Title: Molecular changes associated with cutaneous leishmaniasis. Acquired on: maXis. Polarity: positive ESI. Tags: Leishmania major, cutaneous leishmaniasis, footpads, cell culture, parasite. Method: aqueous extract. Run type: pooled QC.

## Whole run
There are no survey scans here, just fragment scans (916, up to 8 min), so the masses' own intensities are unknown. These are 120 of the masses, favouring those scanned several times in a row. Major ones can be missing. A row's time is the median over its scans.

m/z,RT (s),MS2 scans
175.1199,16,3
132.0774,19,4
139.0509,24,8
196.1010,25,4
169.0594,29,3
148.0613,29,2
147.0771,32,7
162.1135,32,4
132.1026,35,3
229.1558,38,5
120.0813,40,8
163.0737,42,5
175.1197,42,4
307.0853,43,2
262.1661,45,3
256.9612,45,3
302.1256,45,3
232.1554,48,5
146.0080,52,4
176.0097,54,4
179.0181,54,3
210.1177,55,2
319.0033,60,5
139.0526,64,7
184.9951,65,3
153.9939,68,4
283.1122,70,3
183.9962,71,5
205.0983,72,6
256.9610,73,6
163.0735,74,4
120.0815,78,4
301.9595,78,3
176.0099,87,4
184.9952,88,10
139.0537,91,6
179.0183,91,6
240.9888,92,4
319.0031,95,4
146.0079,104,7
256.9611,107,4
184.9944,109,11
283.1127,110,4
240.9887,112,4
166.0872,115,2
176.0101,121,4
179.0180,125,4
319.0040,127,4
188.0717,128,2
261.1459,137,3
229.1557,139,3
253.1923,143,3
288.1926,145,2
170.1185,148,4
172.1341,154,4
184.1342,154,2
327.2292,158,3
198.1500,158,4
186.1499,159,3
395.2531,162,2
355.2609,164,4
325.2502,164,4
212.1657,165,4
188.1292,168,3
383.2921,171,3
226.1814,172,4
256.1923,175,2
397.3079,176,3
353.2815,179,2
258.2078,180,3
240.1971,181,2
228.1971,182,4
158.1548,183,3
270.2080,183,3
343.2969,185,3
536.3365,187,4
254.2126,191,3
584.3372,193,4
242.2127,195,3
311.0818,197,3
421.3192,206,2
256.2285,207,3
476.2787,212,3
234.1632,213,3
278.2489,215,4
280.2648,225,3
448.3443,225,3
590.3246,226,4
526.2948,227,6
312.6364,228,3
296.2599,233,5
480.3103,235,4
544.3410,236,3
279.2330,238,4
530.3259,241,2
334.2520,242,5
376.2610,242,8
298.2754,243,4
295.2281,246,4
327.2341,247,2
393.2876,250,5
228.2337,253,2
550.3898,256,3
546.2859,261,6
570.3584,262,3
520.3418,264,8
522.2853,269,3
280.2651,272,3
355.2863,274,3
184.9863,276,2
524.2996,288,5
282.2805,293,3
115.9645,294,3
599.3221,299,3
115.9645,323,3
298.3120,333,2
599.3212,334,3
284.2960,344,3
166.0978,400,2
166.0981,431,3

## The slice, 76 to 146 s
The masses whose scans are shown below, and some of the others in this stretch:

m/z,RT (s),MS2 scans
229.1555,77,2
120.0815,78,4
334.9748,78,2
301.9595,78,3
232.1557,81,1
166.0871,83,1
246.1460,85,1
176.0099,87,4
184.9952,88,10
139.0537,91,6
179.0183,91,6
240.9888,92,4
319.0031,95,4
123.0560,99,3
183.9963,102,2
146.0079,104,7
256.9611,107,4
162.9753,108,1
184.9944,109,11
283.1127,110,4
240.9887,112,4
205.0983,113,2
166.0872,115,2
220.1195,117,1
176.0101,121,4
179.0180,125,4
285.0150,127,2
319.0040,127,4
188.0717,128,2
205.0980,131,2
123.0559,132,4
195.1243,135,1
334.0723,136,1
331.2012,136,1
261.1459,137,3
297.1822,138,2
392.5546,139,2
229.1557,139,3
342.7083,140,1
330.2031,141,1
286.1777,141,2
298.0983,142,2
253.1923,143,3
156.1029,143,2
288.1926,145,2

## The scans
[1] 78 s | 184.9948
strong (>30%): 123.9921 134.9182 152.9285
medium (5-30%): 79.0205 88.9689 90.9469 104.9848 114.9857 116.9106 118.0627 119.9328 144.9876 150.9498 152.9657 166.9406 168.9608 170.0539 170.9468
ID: Reads as inorganic or metal-containing ion.

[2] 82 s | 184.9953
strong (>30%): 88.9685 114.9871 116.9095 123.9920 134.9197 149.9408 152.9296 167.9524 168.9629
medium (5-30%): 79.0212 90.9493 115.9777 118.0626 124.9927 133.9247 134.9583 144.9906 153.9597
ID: Reads as inorganic or metal-containing ion.

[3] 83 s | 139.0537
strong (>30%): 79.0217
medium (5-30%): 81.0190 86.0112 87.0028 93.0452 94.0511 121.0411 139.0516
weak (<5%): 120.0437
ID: Tentative formulas, best first: C3H11N2O2S+, score 0.32.

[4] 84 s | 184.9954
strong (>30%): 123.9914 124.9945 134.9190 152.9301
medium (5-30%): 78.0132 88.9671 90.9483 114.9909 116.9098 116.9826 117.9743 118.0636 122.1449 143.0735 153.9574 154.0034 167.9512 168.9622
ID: Reads as inorganic or metal-containing ion.

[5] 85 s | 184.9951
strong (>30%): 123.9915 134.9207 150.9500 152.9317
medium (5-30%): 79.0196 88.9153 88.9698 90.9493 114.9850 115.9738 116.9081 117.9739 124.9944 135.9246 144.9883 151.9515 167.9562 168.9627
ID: Reads as inorganic or metal-containing ion.

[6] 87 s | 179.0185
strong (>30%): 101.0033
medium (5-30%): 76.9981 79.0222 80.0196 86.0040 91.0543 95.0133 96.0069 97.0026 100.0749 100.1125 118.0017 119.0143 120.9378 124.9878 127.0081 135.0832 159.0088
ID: Small ions: 95.0133 C5H3O2+.

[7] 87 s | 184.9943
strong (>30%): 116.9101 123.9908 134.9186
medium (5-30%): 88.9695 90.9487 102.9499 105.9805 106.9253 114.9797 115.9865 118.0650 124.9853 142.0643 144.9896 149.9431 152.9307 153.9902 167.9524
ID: Reads as inorganic or metal-containing ion.

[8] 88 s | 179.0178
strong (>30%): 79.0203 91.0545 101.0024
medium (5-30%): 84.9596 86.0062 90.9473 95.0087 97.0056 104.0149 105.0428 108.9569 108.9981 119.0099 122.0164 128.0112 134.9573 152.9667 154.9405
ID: Best ion formula, uncertain: C4H12NaO2S2+. The call may need more than this one scan. Much of the strong signal is not assigned to this ion.

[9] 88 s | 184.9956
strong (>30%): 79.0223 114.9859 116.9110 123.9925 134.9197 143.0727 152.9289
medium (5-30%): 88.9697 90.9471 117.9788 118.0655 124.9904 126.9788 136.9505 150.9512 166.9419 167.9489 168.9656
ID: Reads as inorganic or metal-containing ion.

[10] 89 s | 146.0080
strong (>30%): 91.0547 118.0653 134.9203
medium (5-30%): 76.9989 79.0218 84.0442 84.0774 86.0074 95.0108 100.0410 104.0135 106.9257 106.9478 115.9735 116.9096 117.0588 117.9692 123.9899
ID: Unassigned.

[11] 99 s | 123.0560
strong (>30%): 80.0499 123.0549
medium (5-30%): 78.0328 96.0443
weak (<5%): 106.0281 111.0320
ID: C6H6N2O, seen as [M+H]+; assigned to Nicotinamide, NC(=O)c1cccnc1. Class: Pyridines and derivatives.
Ranked candidates for C6H6N2O [M+H]+:
- Nicotinamide, NC(=O)c1cccnc1 (0.91)
- not listed (0.09)
Fragment ions:
- 123.0549: C6H7N2O+ precursor
- 106.0281: C6H4NO+
- 96.0443: C5H6NO+
- 80.0499: C5H6N+

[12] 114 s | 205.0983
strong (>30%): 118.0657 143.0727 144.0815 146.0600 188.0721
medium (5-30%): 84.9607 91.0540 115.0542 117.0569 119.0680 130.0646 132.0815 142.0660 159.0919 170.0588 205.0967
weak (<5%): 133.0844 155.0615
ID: Putatively Tryptophan (C11H12N2O2, [M+H]+): NC(Cc1c[nH]c2ccccc12)C(=O)O. Class: Organoheterocyclic compounds > Indoles and derivatives.
Fragment ions:
- 205.0967: C11H13N2O2+ precursor
- 159.0919: C10H11N2+ tryptophan immonium
- 146.0600: C9H8NO+
- 144.0815: C10H10N+
- 143.0727: C10H9N+•
- 142.0660: C10H8N+
- 132.0815: C9H10N+ from *Cc1c[nH]c2ccccc12
- 130.0646: C9H8N+ indolylmethyl (quinolinium)
- 118.0657: C8H8N+ from *c1c[nH]c2ccccc12
- 117.0569: C8H7N+•
- 115.0542: C9H7+
- 91.0540: C7H7+

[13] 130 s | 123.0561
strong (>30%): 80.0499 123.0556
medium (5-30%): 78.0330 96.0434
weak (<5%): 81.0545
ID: C6H6N2O, seen as [M+H]+; assigned to Nicotinamide, NC(=O)c1cccnc1. Class: Pyridines and derivatives.
Ranked candidates for C6H6N2O [M+H]+:
- Nicotinamide, NC(=O)c1cccnc1 (0.91)
- not listed (0.09)
Fragment ions:
- 123.0556: C6H7N2O+ precursor
- 96.0434: C5H6NO+
- 80.0499: C5H6N+
- 78.0330: C5H4N+

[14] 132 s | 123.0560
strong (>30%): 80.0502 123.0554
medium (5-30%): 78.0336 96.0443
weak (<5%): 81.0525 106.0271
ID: C6H6N2O, seen as [M+H]+; assigned to Nicotinamide, NC(=O)c1cccnc1. Class: Pyridines and derivatives.
Ranked candidates for C6H6N2O [M+H]+:
- Nicotinamide, NC(=O)c1cccnc1 (0.91)
- not listed (0.09)
Fragment ions:
- 123.0554: C6H7N2O+ precursor
- 96.0443: C5H6NO+
- 80.0502: C5H6N+
- 78.0336: C5H4N+

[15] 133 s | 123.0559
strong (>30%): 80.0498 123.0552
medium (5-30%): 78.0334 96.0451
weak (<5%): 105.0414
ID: C6H6N2O, seen as [M+H]+; assigned to Nicotinamide, NC(=O)c1cccnc1. Class: Pyridines and derivatives.
Ranked candidates for C6H6N2O [M+H]+:
- Nicotinamide, NC(=O)c1cccnc1 (0.91)
- not listed (0.09)
Fragment ions:
- 123.0552: C6H7N2O+ precursor
- 96.0451: C5H6NO+
- 80.0498: C5H6N+
- 78.0334: C5H4N+

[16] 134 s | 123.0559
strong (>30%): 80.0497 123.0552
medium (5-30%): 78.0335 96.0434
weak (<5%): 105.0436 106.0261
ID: C6H6N2O, seen as [M+H]+; assigned to Nicotinamide, NC(=O)c1cccnc1. Class: Pyridines and derivatives.
Ranked candidates for C6H6N2O [M+H]+:
- Nicotinamide, NC(=O)c1cccnc1 (0.91)
- not listed (0.09)
Fragment ions:
- 123.0552: C6H7N2O+ precursor
- 96.0434: C5H6NO+
- 80.0497: C5H6N+
- 78.0335: C5H4N+

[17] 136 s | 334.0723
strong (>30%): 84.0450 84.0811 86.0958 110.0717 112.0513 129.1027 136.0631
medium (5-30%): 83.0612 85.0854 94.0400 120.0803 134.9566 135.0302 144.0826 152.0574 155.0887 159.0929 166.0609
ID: Small ions: 135.0302 C5H3N4O+, 129.1027 C6H13N2O+, 120.0803 C8H10N+, 110.0717 C5H8N3+, 94.0400 C4H4N3+, 84.0811 C5H10N+, 84.0450 C4H6NO+. Often a marker: 120.0803 (phenylalanine immonium), 110.0717 (histidine immonium), 84.0811 (lysine or pipecolate immonium); isomers are possible. Tentative formulas, best first: C11H16N3O7S+, score 0.13.

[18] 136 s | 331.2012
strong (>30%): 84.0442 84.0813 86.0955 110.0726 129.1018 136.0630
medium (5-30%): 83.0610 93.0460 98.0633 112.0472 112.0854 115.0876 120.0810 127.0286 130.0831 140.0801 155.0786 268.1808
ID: Small ions: 120.0810 C8H10N+, 84.0813 C5H10N+, 84.0442 C4H6NO+, 83.0610 C4H7N2+. Often a marker: 84.0813 (lysine or pipecolate immonium), 84.0442 (glutamate or glutamine fragment); isomers are possible.

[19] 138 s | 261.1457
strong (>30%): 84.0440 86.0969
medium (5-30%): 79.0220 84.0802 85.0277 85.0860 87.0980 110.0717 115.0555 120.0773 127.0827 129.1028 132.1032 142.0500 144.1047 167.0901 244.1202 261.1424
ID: Ion C11H21N2O5+, likely [M+H]+ of C11H20N2O5; structure open. Class: Carboxylic acids and derivatives.
Ranked candidates for C11H20N2O5 [M+H]+:
- gamma-Glutamylleucine, CC(C)CC(NC(=O)CCC(N)C(=O)O)C(=O)O (0.21)
- gamma-Glu-Ile, CCC(C)C(NC(=O)CCC(N)C(=O)O)C(=O)O (0.17)
- Glu-Leu, CC(C)CC(NC(=O)C(N)CCC(=O)O)C(=O)O (0.05)
- not listed (0.57)
Fragment ions:
- 261.1424: C11H21N2O5+ precursor
- 142.0500: C6H8NO3+
- 129.1028: C6H13N2O+
- 86.0969: C5H12N+
- 85.0277: C4H5O2+
- 84.0802: C5H10N+
- 84.0440: C4H6NO+

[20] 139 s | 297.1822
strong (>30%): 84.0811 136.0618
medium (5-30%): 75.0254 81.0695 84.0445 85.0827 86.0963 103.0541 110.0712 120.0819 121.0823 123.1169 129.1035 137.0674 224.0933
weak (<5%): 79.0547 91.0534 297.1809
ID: Best ion formula, uncertain: C15H25N2O4+. Another ion of the same compound would help confirm this.

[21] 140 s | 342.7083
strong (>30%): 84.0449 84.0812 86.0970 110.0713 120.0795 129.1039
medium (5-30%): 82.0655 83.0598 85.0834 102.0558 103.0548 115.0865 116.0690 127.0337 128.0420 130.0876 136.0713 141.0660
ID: Small ions: 141.0660 C6H9N2O2+, 115.0865 C5H11N2O+, 110.0713 C5H8N3+, 103.0548 C8H7+, 86.0970 C5H12N+, 84.0812 C5H10N+, 84.0449 C4H6NO+, 83.0598 C4H7N2+, 82.0655 C5H8N+. Often a marker: 110.0713 (histidine immonium), 86.0970 (leucine or isoleucine immonium), 84.0812 (lysine or pipecolate immonium); isomers are possible.

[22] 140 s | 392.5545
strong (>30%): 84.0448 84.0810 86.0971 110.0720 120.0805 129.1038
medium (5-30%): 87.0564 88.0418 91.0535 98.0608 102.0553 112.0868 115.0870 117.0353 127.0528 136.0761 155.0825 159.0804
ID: Small ions: 136.0761 C8H10NO+, 120.0805 C8H10N+, 115.0870 C5H11N2O+, 112.0868 C5H10N3+, 102.0553 C4H8NO2+, 84.0810 C5H10N+, 84.0448 C4H6NO+. Often a marker: 120.0805 (phenylalanine immonium), 84.0810 (lysine or pipecolate immonium), 84.0448 (glutamate or glutamine fragment); isomers are possible.

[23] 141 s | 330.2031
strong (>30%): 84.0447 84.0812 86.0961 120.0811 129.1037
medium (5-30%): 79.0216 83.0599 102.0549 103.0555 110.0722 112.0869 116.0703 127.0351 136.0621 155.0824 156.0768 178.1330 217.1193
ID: Best ion formula, uncertain: C15H28N3O5+. The call may need more than this one scan.
Ranked candidates for C15H27N3O5 [M+H]+:
- Thr-Pro-Ile, CCC(C)C(NC(=O)C1CCCN1C(=O)C(N)C(C)O)C(=O)O (0.16)
- Thr-Pro-Leu, CC(C)CC(NC(=O)C1CCCN1C(=O)C(N)C(C)O)C(=O)O (0.03)
- not listed (0.81)
Fragment ions:
- 217.1193: C9H17N2O4+
- 178.1330: C10H16N3+
- 156.0768: C6H10N3O2+
- 155.0824: C7H11N2O2+
- 120.0811: C8H10N+
- 116.0703: C5H10NO2+
- 112.0869: C5H10N3+
- 110.0722: C5H8N3+
- 102.0549: C4H8NO2+
- 86.0961: C5H12N+
- 84.0812: C5H10N+
- 84.0447: C4H6NO+
- 83.0599: C4H7N2+

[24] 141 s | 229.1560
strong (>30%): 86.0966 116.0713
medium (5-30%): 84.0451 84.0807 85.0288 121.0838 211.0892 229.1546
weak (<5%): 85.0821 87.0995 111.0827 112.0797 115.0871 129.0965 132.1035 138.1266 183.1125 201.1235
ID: Ion C11H21N2O3+, likely [M+H]+ of C11H20N2O3; structure open. Class: Carboxylic acids and derivatives.
Fragment ions:
- 229.1546: C11H21N2O3+ precursor
- 201.1235: C9H17N2O3+
- 183.1125: C9H15N2O2+
- 116.0713: C5H10NO2+
- 86.0966: C5H12N+
- 85.0288: C4H5O2+
- 84.0807: C5H10N+
- 84.0451: C4H6NO+

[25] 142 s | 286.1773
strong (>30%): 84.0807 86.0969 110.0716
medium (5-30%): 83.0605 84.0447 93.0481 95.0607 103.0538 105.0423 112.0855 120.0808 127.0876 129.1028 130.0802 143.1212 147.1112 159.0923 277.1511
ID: Small ions: 129.1028 C6H13N2O+, 120.0808 C8H10N+, 110.0716 C5H8N3+, 103.0538 C8H7+, 95.0607 C5H7N2+, 86.0969 C5H12N+, 84.0807 C5H10N+, 84.0447 C4H6NO+, 83.0605 C4H7N2+. Often a marker: 120.0808 (phenylalanine immonium), 110.0716 (histidine immonium), 86.0969 (leucine or isoleucine immonium); isomers are possible. Tentative formulas, best first: C13H24N3O4+, score 0.30.

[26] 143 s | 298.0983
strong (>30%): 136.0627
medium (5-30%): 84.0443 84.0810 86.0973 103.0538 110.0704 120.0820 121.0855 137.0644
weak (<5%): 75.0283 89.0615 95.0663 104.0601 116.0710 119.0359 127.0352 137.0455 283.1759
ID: Tentatively 5'-methylthioadenosine, CSCC1OC(n2cnc3c(N)ncnc32)C(O)C1O or a related isomer (C11H15N5O3S, [M+H]+).
Ranked candidates for C11H15N5O3S [M+H]+:
- 5'-methylthioadenosine, CSCC1OC(n2cnc3c(N)ncnc32)C(O)C1O (0.35)
- not listed (0.65)
Fragment ions:
- 137.0455: C5H5N4O+
- 119.0359: C5H3N4+
- 110.0704: C5H8N3+
- 103.0538: C8H7+
- 86.0973: C5H12N+
- 84.0810: C5H10N+
- 84.0443: C4H6NO+

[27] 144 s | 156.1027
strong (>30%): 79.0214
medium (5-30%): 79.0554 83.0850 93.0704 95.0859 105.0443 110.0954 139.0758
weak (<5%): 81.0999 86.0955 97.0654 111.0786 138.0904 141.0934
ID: The ion is C8H14NO2+. Much of the strong signal is not assigned to this ion.

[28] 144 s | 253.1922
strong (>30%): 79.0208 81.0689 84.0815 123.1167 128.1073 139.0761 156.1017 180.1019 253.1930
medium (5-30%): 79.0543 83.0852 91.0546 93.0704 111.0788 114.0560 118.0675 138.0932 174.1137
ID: Small ions: 156.1017 C8H14NO2+, 128.1073 C7H14NO+, 123.1167 C9H15+, 93.0704 C7H9+, 91.0546 C7H7+, 83.0852 C6H11+, 79.0543 C6H7+. Tentative formulas, best first: C14H25N2O2+, score 0.34.

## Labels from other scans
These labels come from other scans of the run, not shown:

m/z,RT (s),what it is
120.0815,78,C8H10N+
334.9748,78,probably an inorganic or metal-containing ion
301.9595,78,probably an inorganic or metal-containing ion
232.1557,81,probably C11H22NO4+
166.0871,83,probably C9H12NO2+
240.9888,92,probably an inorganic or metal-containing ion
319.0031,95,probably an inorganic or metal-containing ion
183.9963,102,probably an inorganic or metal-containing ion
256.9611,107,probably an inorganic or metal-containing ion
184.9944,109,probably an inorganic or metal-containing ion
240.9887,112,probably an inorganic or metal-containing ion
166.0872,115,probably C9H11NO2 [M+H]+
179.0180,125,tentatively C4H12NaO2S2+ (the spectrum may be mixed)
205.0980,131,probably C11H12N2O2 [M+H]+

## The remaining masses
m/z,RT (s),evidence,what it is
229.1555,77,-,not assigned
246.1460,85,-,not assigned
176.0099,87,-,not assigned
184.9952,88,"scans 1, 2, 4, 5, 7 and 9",probably an inorganic or metal-containing ion
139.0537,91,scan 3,not assigned
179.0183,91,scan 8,tentatively C4H12NaO2S2+ (the spectrum may be mixed)
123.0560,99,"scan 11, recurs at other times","Nicotinamide, C6H6N2O [M+H]+ (perhaps background, or a peak's tail)"
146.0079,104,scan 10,not assigned
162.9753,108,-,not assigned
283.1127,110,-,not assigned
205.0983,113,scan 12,"putatively Tryptophan, C11H12N2O2 [M+H]+"
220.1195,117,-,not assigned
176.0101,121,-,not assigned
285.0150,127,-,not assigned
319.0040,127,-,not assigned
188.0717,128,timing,probably [M+H-NH3]+ of the molecule that gives 205.0980 (C11H12N2O2)
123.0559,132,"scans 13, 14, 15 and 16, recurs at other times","Nicotinamide, C6H6N2O [M+H]+ (perhaps background, or a peak's tail)"
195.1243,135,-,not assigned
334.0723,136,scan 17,not assigned
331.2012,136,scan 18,not assigned
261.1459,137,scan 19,probably C11H20N2O5 [M+H]+
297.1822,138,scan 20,tentatively C15H25N2O4+
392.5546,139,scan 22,not assigned
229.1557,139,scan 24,probably C11H20N2O3 [M+H]+
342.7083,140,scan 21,not assigned
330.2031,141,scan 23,tentatively C15H28N3O5+
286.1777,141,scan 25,not assigned
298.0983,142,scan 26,"tentatively 5'-methylthioadenosine or an isomer, C11H15N5O3S [M+H]+"
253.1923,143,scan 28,not assigned
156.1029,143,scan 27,probably C8H14NO2+ (the spectrum may be mixed)
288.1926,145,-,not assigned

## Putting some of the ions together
- At 131 s, 2 masses probably come from one molecule, C11H12N2O2: 205.0980 [M+H]+ and 188.0717 [M+H-NH3]+.